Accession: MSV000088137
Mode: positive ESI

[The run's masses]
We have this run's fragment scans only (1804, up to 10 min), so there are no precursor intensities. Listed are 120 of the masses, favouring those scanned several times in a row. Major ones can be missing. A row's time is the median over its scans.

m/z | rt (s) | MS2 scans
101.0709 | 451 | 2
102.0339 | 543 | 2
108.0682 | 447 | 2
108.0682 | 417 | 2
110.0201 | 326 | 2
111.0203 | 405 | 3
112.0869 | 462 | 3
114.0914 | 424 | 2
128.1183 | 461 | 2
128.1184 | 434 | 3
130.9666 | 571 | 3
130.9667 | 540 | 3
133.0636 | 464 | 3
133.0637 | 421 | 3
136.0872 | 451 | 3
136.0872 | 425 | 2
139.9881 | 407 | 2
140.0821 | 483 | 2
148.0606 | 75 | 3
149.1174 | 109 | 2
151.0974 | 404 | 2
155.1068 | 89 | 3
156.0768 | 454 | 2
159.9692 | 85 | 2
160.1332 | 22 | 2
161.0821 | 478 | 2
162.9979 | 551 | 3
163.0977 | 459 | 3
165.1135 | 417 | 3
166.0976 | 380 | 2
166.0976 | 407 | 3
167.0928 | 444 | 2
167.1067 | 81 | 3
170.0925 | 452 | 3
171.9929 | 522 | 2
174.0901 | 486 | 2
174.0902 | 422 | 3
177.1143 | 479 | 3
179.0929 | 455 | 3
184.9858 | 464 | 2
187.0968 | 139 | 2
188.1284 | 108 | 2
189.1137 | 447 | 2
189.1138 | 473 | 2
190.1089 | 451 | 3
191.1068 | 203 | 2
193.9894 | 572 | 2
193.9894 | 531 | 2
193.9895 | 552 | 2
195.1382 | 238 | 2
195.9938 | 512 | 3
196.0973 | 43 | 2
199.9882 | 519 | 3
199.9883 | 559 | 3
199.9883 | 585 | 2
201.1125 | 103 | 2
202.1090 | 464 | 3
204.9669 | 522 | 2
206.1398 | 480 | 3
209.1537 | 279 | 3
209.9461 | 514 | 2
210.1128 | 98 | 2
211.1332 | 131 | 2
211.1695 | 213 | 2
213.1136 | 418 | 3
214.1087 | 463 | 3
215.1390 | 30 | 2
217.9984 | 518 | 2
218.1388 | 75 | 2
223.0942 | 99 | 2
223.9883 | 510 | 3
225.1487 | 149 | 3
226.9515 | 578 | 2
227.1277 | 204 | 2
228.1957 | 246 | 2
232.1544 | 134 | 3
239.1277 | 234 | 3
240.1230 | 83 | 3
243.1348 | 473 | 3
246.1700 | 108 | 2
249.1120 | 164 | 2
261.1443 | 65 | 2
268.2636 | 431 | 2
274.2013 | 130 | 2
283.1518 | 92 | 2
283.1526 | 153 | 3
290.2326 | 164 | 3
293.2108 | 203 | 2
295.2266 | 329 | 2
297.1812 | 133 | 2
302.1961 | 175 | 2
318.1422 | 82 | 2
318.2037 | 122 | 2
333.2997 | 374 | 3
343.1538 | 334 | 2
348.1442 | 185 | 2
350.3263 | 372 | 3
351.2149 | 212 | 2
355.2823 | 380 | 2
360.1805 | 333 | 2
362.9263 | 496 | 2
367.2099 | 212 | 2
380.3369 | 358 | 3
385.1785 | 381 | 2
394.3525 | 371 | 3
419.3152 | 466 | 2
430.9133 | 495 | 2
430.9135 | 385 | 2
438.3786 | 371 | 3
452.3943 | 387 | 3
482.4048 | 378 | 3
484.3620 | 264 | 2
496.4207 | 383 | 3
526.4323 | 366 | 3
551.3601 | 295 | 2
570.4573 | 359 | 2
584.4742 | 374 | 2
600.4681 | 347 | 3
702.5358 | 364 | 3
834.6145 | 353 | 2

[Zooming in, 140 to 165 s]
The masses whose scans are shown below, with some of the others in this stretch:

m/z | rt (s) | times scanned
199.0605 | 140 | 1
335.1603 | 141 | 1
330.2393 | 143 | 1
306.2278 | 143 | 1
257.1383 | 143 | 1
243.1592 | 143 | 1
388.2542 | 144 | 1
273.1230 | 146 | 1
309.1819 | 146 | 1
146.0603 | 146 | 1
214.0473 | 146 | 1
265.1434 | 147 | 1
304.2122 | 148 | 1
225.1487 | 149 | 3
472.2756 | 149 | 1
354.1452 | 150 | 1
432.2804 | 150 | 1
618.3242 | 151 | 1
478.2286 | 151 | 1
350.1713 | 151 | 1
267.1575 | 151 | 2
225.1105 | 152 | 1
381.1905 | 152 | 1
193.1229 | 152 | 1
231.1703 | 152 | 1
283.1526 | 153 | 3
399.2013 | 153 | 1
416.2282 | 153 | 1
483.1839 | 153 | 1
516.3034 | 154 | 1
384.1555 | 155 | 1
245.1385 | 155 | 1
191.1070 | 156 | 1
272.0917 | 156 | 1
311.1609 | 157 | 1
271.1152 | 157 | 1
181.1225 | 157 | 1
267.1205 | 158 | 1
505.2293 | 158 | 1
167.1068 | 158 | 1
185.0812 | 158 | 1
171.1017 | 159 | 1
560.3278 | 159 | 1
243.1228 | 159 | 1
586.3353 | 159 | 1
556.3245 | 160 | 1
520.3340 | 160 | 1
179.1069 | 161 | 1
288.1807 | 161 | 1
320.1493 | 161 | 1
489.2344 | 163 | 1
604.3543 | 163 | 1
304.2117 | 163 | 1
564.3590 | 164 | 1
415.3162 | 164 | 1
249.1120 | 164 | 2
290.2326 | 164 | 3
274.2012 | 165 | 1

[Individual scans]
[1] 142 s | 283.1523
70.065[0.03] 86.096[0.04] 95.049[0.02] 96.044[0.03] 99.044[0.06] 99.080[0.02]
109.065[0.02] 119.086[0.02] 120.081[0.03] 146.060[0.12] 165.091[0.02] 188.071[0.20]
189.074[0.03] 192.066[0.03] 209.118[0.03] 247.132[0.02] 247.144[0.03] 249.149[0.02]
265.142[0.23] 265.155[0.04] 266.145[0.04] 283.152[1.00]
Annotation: Mass differences fit H2O to 265.142, 2 H2O to 247.132. Low-mass fragments fit 120.081 C8H10N+, 119.086 C9H11+, 109.065 C7H9O+, 99.080 C6H11O+, 99.044 C5H7O2+, 96.044 C5H6NO+, 95.049 C6H7O+, 86.096 C5H12N+, 70.065 C4H8N+. No formula scored well. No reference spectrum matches.

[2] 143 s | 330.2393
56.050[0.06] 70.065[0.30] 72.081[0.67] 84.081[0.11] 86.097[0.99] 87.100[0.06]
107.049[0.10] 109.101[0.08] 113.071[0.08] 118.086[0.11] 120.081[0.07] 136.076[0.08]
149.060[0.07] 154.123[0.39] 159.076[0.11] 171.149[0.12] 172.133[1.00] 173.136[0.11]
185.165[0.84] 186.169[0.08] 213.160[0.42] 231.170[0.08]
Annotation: Likely formula C16H31N3O4 ([M+H]+, ion C16H32N3O4+).
Peak assignments:
231.170: C11H23N2O3+ (loss of C5H9NO)
213.160: C11H21N2O2+ (loss of C5H11NO2)
185.165: C10H21N2O+ (loss of C6H11NO3)
172.133: C9H18NO2+ (loss of C7H14N2O2)
171.149: C9H19N2O+ (loss of C7H13NO3)
159.076: C6H11N2O3+ (loss of C10H21NO)
154.123: C9H16NO+ (loss of C7H16N2O3)
149.060: C9H9O2+
136.076: C8H10NO+
120.081: C8H10N+
118.086: C5H12NO2+
113.071: C5H9N2O+
109.101: C8H13+
107.049: C7H7O+
86.097: C5H12N+
84.081: C5H10N+
72.081: C4H10N+
70.065: C4H8N+
56.050: C3H6N+

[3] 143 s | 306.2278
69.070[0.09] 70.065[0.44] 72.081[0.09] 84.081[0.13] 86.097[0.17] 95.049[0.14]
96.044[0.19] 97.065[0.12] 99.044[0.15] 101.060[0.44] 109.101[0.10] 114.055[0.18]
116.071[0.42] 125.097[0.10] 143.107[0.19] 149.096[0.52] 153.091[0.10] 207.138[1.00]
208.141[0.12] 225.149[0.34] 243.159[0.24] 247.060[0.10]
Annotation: Best ion formula, uncertain: C15H32NO5+. A better scan would help confirm this.
Peak assignments:
243.159: C13H23O4+
225.149: C13H21O3+
207.138: C13H19O2+
153.091: C9H13O2+
149.096: C10H13O+
143.107: C8H15O2+ (loss of C7H17NO3)
125.097: C8H13O+
116.071: C5H10NO2+ (loss of C10H22O3)
114.055: C5H8NO2+
109.101: C8H13+
101.060: C5H9O2+
99.044: C5H7O2+
97.065: C6H9O+
96.044: C5H6NO+
95.049: C6H7O+
86.097: C5H12N+
84.081: C5H10N+
72.081: C4H10N+
70.065: C4H8N+
69.070: C5H9+

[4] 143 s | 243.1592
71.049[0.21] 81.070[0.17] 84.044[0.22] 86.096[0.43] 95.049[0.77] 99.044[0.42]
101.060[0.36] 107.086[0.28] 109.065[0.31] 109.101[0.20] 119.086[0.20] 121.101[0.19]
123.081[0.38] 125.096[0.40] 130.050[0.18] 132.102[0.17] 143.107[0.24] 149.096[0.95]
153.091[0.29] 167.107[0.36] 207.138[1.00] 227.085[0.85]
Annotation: Mass differences fit 2 H2O to 207.138. Low-mass fragments fit 143.107 C8H15O2+, 125.096 C8H13O+, 123.081 C8H11O+, 121.101 C9H13+, 109.101 C8H13+, 109.065 C7H9O+, 107.086 C8H11+, 101.060 C5H9O2+, 99.044 C5H7O2+, 95.049 C6H7O+, 86.096 C5H12N+, 81.070 C6H9+, 71.049 C4H7O+. No formula scored well. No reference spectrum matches.

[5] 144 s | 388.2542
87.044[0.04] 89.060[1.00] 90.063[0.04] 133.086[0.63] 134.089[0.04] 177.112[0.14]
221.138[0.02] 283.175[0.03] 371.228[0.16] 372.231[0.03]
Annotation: [M+NH4]+ of C16H34O9, probably Octaethylene glycol, OCCOCCOCCOCCOCCOCCOCCOCCO. Class: Organooxygen compounds.
Candidates for C16H34O9 [M+NH4]+, with the chance of each:
Octaethylene glycol, OCCOCCOCCOCCOCCOCCOCCOCCO 89%
none of these 11%
Peak assignments:
371.228: C16H35O9+ (loss of NH3)
177.112: C8H17O4+ from *CCOCCOCCOCCO
133.086: C6H13O3+ from *CCOCCOCCO
89.060: C4H9O2+ from *CCOCCO

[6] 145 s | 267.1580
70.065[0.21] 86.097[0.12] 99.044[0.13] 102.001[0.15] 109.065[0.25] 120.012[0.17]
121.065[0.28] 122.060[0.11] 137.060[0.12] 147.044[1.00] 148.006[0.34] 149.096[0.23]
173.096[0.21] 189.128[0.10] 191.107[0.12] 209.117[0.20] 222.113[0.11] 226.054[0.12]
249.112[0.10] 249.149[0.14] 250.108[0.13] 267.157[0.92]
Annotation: Mass differences fit H2O to 249.149. Low-mass fragments fit 149.096 C10H13O+, 137.060 C8H9O2+, 121.065 C8H9O+, 109.065 C7H9O+, 99.044 C5H7O2+, 86.097 C5H12N+, 70.065 C4H8N+. No formula scored well. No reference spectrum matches.

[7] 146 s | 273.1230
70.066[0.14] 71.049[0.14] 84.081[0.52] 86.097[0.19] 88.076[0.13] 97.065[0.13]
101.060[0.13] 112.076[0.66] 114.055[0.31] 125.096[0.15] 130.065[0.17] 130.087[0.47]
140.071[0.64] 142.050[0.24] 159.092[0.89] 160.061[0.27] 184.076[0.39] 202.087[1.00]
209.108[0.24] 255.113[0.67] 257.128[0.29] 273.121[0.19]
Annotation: Mass differences fit H2O to 255.113, CH2O2 + H2O to 209.108. Ranked ion formulas (unconfirmed): C15H17N2O3+, score 0.95. The first would be C15H16N2O3 as [M+H]+. Assuming C15H17N2O3+: assigned product ions: 255.113 C15H15N2O2+, 209.108 C14H13N2+, 202.087 C12H12NO2+, 184.076 C12H10NO+, 159.092 C10H11N2+, 142.050 C6H8NO3+, 140.071 C7H10NO2+, 130.087 C6H12NO2+, 130.065 C9H8N+, 125.096 C8H13O+, 114.055 C5H8NO2+, 112.076 C6H10NO+, 101.060 C5H9O2+, 97.065 C6H9O+, 88.076 C4H10NO+, 86.097 C5H12N+, 84.081 C5H10N+, 71.049 C4H7O+, 70.066 C4H8N+. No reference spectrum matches.

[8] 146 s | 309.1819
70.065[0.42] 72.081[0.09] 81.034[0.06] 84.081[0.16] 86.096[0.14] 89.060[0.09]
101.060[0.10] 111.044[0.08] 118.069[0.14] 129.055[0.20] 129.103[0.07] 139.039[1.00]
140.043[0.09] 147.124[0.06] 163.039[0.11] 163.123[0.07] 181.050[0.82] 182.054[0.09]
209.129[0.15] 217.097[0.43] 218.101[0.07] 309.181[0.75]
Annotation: Best ion formula, uncertain: C16H25N2O4+. A better scan would help confirm this.
Peak assignments:
309.181: C16H25N2O4+ precursor
209.129: C11H17N2O2+ (loss of C5H8O2)
181.050: C9H9O4+ (loss of C7H16N2)
163.123: C10H15N2+ (loss of C6H10O4)
163.039: C9H7O3+ (loss of C7H18N2O)
139.039: C7H7O3+ (loss of C9H18N2O)
129.103: C6H13N2O+ (loss of C10H12O3)
129.055: C6H9O3+ (loss of C10H16N2O)
111.044: C6H7O2+ (loss of C10H18N2O2)
101.060: C5H9O2+
86.096: C5H12N+
84.081: C5H10N+
81.034: C5H5O+
72.081: C4H10N+
70.065: C4H8N+

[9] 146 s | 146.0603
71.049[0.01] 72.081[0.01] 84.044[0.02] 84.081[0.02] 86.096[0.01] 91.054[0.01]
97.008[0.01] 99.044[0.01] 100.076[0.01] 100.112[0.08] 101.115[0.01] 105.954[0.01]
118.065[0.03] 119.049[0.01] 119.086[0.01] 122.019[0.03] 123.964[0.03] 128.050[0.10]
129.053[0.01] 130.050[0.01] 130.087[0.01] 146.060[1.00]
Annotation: The ion is C9H8NO+.

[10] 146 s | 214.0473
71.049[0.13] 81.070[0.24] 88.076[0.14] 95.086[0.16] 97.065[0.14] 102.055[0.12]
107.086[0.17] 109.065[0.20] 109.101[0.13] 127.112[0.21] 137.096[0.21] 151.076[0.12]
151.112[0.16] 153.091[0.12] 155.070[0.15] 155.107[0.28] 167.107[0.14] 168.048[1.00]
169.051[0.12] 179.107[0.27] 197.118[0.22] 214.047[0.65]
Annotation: Best ion formula, uncertain: C10H9NNaO3+. This ion alone may not settle the call. Some main peaks are unassigned, so the spectrum may be mixed.

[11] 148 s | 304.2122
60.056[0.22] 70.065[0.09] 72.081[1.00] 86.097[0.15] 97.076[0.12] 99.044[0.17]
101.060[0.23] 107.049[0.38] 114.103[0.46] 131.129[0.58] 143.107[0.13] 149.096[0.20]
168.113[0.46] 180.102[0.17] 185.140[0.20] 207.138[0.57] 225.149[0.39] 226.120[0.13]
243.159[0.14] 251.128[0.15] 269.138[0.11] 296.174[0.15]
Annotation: Best ion formula, uncertain: C15H30NO5+. A better scan would help confirm this.
Peak assignments:
243.159: C13H23O4+ (loss of C2H7NO)
226.120: C12H18O4+•
225.149: C13H21O3+
207.138: C13H19O2+
149.096: C10H13O+
143.107: C8H15O2+ (loss of C7H15NO3)
107.049: C7H7O+
101.060: C5H9O2+
99.044: C5H7O2+

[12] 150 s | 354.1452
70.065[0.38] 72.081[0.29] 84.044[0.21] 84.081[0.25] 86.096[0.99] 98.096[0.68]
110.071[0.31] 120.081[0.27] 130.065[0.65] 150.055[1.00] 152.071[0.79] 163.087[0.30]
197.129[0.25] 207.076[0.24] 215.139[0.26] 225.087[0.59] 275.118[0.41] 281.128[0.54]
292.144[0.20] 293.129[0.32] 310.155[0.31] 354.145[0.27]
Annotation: Likely formula C19H19N3O4 ([M+H]+, ion C19H20N3O4+).
Candidates for C19H19N3O4 [M+H]+, with the chance of each:
Cc1ncc(CO)c(C2NC(C(=O)O)Cc3c2[nH]c2ccccc32)c1O 36%
Cc1ncc(CO)c(C=NC(Cc2c[nH]c3ccccc23)C(=O)O)c1O 9%
O=C(O)C1=CC(=CC=NC(Cc2c[nH]c3ccccc23)C(=O)O)CCN1 7%
none of these 48%
Peak assignments:
354.145: C19H20N3O4+ precursor
310.155: C18H20N3O2+ (loss of CO2)
293.129: C18H17N2O2+ (loss of CH3NO2)
292.144: C18H18N3O+ (loss of CH2O3)
281.128: C17H17N2O2+ (loss of C2H3NO2)
275.118: C18H15N2O+ (loss of CH5NO3)
225.087: C10H13N2O4+ (loss of C9H7N)
207.076: C10H11N2O3+ (loss of C9H9NO)
163.087: C9H11N2O+ (loss of C10H9NO3)
152.071: C8H10NO2+
150.055: C8H8NO2+
130.065: C9H8N+
120.081: C8H10N+
110.071: C5H8N3+
98.096: C6H12N+
86.096: C5H12N+
84.081: C5H10N+
84.044: C4H6NO+
72.081: C4H10N+
70.065: C4H8N+

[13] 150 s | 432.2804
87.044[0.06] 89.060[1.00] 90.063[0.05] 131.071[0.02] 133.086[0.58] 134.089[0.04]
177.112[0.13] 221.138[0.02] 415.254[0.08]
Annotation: [M+NH4]+ of C18H38O10, probably Nonaethylene glycol, OCCOCCOCCOCCOCCOCCOCCOCCOCCO. Class: Organooxygen compounds.
Candidates for C18H38O10 [M+NH4]+, with the chance of each:
Nonaethylene glycol, OCCOCCOCCOCCOCCOCCOCCOCCOCCO 88%
none of these 12%
Peak assignments:
415.254: C18H39O10+ (loss of NH3)
177.112: C8H17O4+ from *CCOCCOCCOCCO
133.086: C6H13O3+ from *CCOCCOCCO
89.060: C4H9O2+ from *CCOCCO
87.044: C4H7O2+

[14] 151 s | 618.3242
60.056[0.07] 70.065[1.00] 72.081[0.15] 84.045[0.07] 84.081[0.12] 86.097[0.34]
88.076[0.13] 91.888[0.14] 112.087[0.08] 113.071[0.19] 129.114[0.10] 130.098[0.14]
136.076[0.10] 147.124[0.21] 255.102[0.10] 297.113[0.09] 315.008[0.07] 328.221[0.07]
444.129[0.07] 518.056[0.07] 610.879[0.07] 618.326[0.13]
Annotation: Low-mass fragments fit 147.124 C5H15N4O+, 136.076 C8H10NO+, 129.114 C5H13N4+, 113.071 C5H9N2O+, 112.087 C5H10N3+, 88.076 C4H10NO+, 86.097 C5H12N+, 84.081 C5H10N+, 84.045 C4H6NO+, 72.081 C4H10N+, 70.065 C4H8N+. No formula scored well. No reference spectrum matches.

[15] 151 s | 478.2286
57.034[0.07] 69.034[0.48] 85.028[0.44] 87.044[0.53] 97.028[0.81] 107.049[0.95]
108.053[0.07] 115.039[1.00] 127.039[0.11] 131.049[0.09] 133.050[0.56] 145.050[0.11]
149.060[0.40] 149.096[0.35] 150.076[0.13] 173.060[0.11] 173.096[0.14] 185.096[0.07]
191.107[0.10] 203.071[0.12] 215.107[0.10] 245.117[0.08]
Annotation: Level 2: C21H32O11 | [M+NH4]+ | c1cc(CCC(C)OC2OC(COC3OCC(O)(CO)C3O)C(O)C(O)C2O)ccc1O A positional isomer or stereoisomer could give the same spectrum. (Fatty Acyls).
Peak assignments:
245.117: C15H17O3+
215.107: C14H15O2+
203.071: C12H11O3+
191.107: C12H15O2+
185.096: C13H13O+
173.096: C12H13O+
173.060: C11H9O2+
150.076: C5H12NO4+
149.096: C10H13O+
149.060: C9H9O2+
145.050: C6H9O4+
133.050: C5H9O4+
131.049: C9H7O+
127.039: C6H7O3+
115.039: C5H7O3+
107.049: C7H7O+
97.028: C5H5O2+
87.044: C4H7O2+
85.028: C4H5O2+
69.034: C4H5O+
57.034: C3H5O+

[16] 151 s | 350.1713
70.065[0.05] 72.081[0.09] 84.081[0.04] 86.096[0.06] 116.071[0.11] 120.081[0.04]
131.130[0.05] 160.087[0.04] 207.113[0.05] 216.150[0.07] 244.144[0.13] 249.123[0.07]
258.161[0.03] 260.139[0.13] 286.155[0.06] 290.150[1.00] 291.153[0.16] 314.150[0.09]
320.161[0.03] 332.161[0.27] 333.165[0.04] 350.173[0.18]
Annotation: Likely formula C17H23N3O5 ([M+H]+, ion C17H24N3O5+).
Peak assignments:
350.173: C17H24N3O5+ precursor
332.161: C17H22N3O4+ (loss of H2O)
314.150: C17H20N3O3+ (loss of 2 H2O)
290.150: C15H20N3O3+ (loss of C2H4O2)
286.155: C16H20N3O2+ (loss of CH2O2 + H2O)
260.139: C14H18N3O2+ (loss of C3H6O3)
249.123: C13H17N2O3+ (loss of C4H7NO2)
244.144: C14H18N3O+ (loss of C3H6O4)
216.150: C13H18N3+ (loss of C4H6O5)
207.113: C11H15N2O2+ (loss of C6H9NO3)
120.081: C8H10N+
116.071: C5H10NO2+
86.096: C5H12N+
72.081: C4H10N+
70.065: C4H8N+

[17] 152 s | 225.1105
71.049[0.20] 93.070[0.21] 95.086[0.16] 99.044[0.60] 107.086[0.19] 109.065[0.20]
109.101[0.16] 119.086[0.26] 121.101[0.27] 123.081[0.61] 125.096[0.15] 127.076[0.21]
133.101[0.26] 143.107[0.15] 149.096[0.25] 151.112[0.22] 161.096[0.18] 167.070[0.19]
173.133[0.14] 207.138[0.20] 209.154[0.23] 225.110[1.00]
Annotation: Best ion formula, uncertain: C10H18NaO4+. The call may need more than this one scan.
Peak assignments:
225.110: C10H18NaO4+ precursor
151.112: C10H15O+
149.096: C10H13O+
143.107: C8H15O2+ (loss of C2H3NaO2)
133.101: C10H13+
127.076: C7H11O2+ (loss of C3H7NaO2)
125.096: C8H13O+ (loss of C2H5NaO3)
123.081: C8H11O+
121.101: C9H13+
119.086: C9H11+
109.101: C8H13+ (loss of C2H5NaO4)
109.065: C7H9O+
107.086: C8H11+
99.044: C5H7O2+ (loss of C5H11NaO2)
95.086: C7H11+ (loss of C3H7NaO4)
93.070: C7H9+
71.049: C4H7O+ (loss of C6H11NaO3)

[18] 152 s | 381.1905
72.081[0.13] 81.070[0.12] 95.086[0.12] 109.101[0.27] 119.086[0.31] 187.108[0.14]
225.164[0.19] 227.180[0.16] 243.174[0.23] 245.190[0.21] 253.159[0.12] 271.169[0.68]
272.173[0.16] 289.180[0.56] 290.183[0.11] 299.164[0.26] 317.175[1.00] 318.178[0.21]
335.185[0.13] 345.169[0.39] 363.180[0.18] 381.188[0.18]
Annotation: Level 4: C20H29O7+.
Peak assignments:
381.188: C20H29O7+ precursor
363.180: C20H27O6+ (loss of H2O)
345.169: C20H25O5+ (loss of 2 H2O)
335.185: C19H27O5+ (loss of CH2O2)
317.175: C19H25O4+ (loss of CH2O2 + H2O)
299.164: C19H23O3+
289.180: C18H25O3+ (loss of C2H4O4)
271.169: C18H23O2+ (loss of C2H6O5)
253.159: C18H21O+
245.190: C17H25O+ (loss of C3H4O6)
243.174: C17H23O+ (loss of C3H6O6)
227.180: C17H23+ (loss of C3H6O7)
225.164: C17H21+ (loss of C3H8O7)
119.086: C9H11+
109.101: C8H13+
95.086: C7H11+
81.070: C6H9+

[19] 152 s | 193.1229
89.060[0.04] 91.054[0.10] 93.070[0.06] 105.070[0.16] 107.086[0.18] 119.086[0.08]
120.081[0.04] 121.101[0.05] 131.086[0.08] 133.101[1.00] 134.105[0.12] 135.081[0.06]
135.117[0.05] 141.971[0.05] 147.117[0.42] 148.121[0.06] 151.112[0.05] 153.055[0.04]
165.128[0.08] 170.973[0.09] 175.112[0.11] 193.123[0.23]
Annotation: Likely formula C12H16O2 ([M+H]+, ion C12H17O2+).
Peak assignments:
193.123: C12H17O2+ precursor
175.112: C12H15O+ (loss of H2O)
165.128: C11H17O+ (loss of CO)
151.112: C10H15O+ (loss of C2H2O)
147.117: C11H15+ (loss of CH2O2)
135.117: C10H15+ (loss of C2H2O2)
135.081: C9H11O+ (loss of C3H6O)
133.101: C10H13+ (loss of C2H4O2)
131.086: C10H11+ (loss of C2H6O2)
121.101: C9H13+ (loss of C3H4O2)
119.086: C9H11+ (loss of C3H6O2)
107.086: C8H11+ (loss of C4H6O2)
105.070: C8H9+ (loss of C4H8O2)
93.070: C7H9+ (loss of C5H8O2)
91.054: C7H7+ (loss of C5H10O2)

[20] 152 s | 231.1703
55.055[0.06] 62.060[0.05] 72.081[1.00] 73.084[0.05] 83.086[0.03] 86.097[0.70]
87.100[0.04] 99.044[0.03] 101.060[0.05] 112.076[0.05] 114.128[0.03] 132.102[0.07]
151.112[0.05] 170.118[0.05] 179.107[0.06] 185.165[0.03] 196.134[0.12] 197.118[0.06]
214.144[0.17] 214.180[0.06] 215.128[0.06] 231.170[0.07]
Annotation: Likely formula C11H22N2O3 ([M+H]+, ion C11H23N2O3+). Class: Carboxylic acids and derivatives.
Candidates for C11H22N2O3 [M+H]+, with the chance of each:
Valylleucine, CC(C)CC(NC(=O)C(N)C(C)C)C(=O)O 17%
ValylIsoleucine, CCC(C)C(NC(=O)C(N)C(C)C)C(=O)O 11%
none of these 72%
Peak assignments:
231.170: C11H23N2O3+ precursor
214.144: C11H20NO3+ (loss of NH3)
196.134: C11H18NO2+ (loss of H2O + NH3)
170.118: C9H16NO2+ (loss of C2H7NO)
151.112: C10H15O+
132.102: C6H14NO2+ (loss of C5H9NO)
112.076: C6H10NO+ (loss of C5H13NO2)
101.060: C5H9O2+ (loss of C6H14N2O)
86.097: C5H12N+ (loss of C6H11NO3)
72.081: C4H10N+ (loss of C7H13NO3)
62.060: C2H8NO+ (loss of C9H15NO2)
55.055: C4H7+ (loss of C7H16N2O3)

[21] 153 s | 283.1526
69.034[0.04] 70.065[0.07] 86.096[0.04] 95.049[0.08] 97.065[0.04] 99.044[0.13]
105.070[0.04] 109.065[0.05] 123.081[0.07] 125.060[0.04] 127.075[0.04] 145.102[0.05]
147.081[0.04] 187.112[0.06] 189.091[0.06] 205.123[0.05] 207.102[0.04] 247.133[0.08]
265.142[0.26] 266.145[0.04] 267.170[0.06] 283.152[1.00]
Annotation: Mass differences fit H2O to 265.142, 2 H2O to 247.133. Low-mass fragments fit 145.102 C11H13+, 127.075 C7H11O2+, 125.060 C7H9O2+, 123.081 C8H11O+, 109.065 C7H9O+, 105.070 C8H9+, 99.044 C5H7O2+, 97.065 C6H9O+, 95.049 C6H7O+, 86.096 C5H12N+, 70.065 C4H8N+, 69.034 C4H5O+. No formula scored well. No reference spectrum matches.

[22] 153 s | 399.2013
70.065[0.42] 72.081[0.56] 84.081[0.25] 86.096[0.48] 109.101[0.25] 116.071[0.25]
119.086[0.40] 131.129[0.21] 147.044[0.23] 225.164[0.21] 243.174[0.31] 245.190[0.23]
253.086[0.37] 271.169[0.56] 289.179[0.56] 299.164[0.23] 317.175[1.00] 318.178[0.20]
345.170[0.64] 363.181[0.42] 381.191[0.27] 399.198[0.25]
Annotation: Mass differences fit H2O to 381.191, 2 H2O to 363.181, 3 H2O to 345.170. Low-mass fragments fit 131.129 C5H15N4+, 119.086 C9H11+, 116.071 C5H10NO2+, 109.101 C8H13+, 86.096 C5H12N+, 84.081 C5H10N+, 72.081 C4H10N+, 70.065 C4H8N+. Ranked ion formulas (unconfirmed): C21H27N4O4+, score 0.09. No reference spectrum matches.

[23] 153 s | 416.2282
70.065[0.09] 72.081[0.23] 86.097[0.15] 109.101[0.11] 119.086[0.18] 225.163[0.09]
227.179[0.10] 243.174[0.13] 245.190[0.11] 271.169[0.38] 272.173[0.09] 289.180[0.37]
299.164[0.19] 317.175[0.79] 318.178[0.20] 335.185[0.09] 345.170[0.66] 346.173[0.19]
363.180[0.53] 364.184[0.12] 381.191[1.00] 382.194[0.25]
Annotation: The ion is C20H34NO8+.
Peak assignments:
381.191: C20H29O7+ (loss of H2O + NH3)
363.180: C20H27O6+ (loss of 2 H2O + NH3)
345.170: C20H25O5+
335.185: C19H27O5+
317.175: C19H25O4+
299.164: C19H23O3+
289.180: C18H25O3+
271.169: C18H23O2+
245.190: C17H25O+ (loss of C3H9NO7)
243.174: C17H23O+
227.179: C17H23+
225.163: C17H21+
119.086: C9H11+
109.101: C8H13+

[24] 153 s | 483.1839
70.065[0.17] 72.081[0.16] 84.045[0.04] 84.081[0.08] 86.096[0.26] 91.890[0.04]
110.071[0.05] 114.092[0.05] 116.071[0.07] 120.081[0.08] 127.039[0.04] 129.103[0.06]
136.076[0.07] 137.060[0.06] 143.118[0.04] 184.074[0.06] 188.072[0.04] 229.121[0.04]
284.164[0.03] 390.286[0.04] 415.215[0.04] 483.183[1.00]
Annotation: Appears at about the same time as scan 15, and together they fit one molecule, C21H32O11, as [M+NH4]+ there and [M+Na]+ here. From this scan alone: Low-mass fragments fit 143.118 C7H15N2O+, 136.076 C8H10NO+, 129.103 C6H13N2O+, 127.039 C6H7O3+, 120.081 C8H10N+, 116.071 C5H10NO2+, 114.092 C6H12NO+, 110.071 C5H8N3+, 86.096 C5H12N+, 84.081 C5H10N+, 84.045 C4H6NO+, 72.081 C4H10N+, 70.065 C4H8N+. Ranked ion formulas (unconfirmed): C19H27N6O9+, score 0.08. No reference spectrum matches.

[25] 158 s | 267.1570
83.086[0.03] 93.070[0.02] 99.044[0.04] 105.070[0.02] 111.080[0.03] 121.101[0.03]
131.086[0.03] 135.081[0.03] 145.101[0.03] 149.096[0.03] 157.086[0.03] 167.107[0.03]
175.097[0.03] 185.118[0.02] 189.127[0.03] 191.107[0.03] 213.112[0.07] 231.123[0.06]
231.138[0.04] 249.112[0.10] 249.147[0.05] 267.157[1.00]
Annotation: Likely formula C13H24O4 ([M+Na]+, ion C13H24NaO4+). A better scan would help confirm this.
Peak assignments:
267.157: C13H24NaO4+ precursor
249.147: C13H22NaO3+ (loss of H2O)
189.127: C13H17O+
185.118: C10H17O3+ (loss of C3H7NaO)
175.097: C8H15O4+ (loss of C5H9Na)
167.107: C10H15O2+
157.086: C8H13O3+ (loss of C5H11NaO)
149.096: C10H13O+
145.101: C11H13+
135.081: C9H11O+
131.086: C10H11+
121.101: C9H13+
111.080: C7H11O+ (loss of C6H13NaO3)
105.070: C8H9+
99.044: C5H7O2+ (loss of C8H17NaO2)
93.070: C7H9+
83.086: C6H11+ (loss of C7H13NaO4)

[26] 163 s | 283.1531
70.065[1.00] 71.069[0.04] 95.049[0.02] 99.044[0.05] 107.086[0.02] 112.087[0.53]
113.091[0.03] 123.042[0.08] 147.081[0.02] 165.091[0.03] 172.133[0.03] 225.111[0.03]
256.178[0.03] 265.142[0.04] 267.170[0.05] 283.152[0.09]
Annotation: Low-mass fragments fit 112.087 C5H10N3+, 70.065 C4H8N+. No formula scored well. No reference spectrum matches.

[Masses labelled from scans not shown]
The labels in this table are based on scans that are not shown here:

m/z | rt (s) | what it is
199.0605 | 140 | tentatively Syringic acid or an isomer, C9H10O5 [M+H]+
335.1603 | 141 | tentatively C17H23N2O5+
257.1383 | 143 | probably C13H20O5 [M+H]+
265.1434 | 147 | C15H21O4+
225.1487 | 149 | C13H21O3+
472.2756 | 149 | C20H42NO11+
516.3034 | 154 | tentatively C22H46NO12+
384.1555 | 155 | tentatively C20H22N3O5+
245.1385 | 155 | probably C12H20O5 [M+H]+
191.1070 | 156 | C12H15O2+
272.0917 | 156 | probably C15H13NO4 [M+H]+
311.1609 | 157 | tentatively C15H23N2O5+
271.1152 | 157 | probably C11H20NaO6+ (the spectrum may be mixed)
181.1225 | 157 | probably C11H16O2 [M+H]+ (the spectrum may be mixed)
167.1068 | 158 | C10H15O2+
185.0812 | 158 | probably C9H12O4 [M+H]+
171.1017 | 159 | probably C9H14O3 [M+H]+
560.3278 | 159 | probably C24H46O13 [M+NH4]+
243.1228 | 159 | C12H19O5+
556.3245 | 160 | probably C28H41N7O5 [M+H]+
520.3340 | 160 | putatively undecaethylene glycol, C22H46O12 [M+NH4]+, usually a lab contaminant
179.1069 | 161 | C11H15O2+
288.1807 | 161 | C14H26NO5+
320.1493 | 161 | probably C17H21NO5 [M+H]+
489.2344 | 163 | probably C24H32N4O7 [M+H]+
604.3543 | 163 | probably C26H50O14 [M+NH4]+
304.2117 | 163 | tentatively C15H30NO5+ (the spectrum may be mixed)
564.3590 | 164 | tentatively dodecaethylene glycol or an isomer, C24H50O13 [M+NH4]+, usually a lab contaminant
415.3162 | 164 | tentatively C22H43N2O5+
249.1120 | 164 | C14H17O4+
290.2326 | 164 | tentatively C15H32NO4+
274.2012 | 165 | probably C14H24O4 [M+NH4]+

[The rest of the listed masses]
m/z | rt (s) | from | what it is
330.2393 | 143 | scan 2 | probably C16H31N3O4 [M+H]+
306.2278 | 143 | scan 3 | tentatively C15H32NO5+
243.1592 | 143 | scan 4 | unassigned
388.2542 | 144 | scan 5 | likely Octaethylene glycol, C16H34O9 [M+NH4]+, usually a lab contaminant
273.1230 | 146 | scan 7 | unassigned
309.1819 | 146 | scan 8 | tentatively C16H25N2O4+
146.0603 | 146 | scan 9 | probably C9H8NO+
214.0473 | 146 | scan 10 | tentatively C10H9NNaO3+ (the spectrum may be mixed)
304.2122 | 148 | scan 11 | tentatively C15H30NO5+
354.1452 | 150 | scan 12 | probably C19H19N3O4 [M+H]+
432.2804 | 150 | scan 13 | likely Nonaethylene glycol, C18H38O10 [M+NH4]+, usually a lab contaminant
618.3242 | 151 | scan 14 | unassigned
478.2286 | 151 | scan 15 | putatively CC(CCc1ccc(O)cc1)OC1OC(COC2OCC(O)(CO)C2O)C(O)C(O)C1O or an isomer, C21H32O11 [M+NH4]+
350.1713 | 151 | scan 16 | probably C17H23N3O5 [M+H]+
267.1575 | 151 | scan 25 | probably C13H24O4 [M+Na]+
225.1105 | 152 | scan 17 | tentatively C10H18NaO4+
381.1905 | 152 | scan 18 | C20H29O7+
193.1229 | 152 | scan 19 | probably C12H16O2 [M+H]+
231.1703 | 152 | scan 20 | probably C11H22N2O3 [M+H]+
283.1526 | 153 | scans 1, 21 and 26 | unassigned
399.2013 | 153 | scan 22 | unassigned
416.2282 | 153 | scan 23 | C20H34NO8+
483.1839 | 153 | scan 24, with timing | probably [M+Na]+ of the molecule that gives 478.2286 (C21H32O11)
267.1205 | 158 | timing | probably [M+Na]+ of the molecule that gives 245.1385 (C12H20O5)
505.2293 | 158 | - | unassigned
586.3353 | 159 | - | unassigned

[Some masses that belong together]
- At 151 s, 2 masses probably come from one molecule, putatively CC(CCc1ccc(O)cc1)OC1OC(COC2OCC(O)(CO)C2O)C(O)C(O)C1O or an isomer (C21H32O11): 478.2286 [M+NH4]+ and 483.1839 [M+Na]+.
- At 155 s, 2 masses probably come from one molecule, C12H20O5: 245.1385 [M+H]+ and 267.1205 [M+Na]+.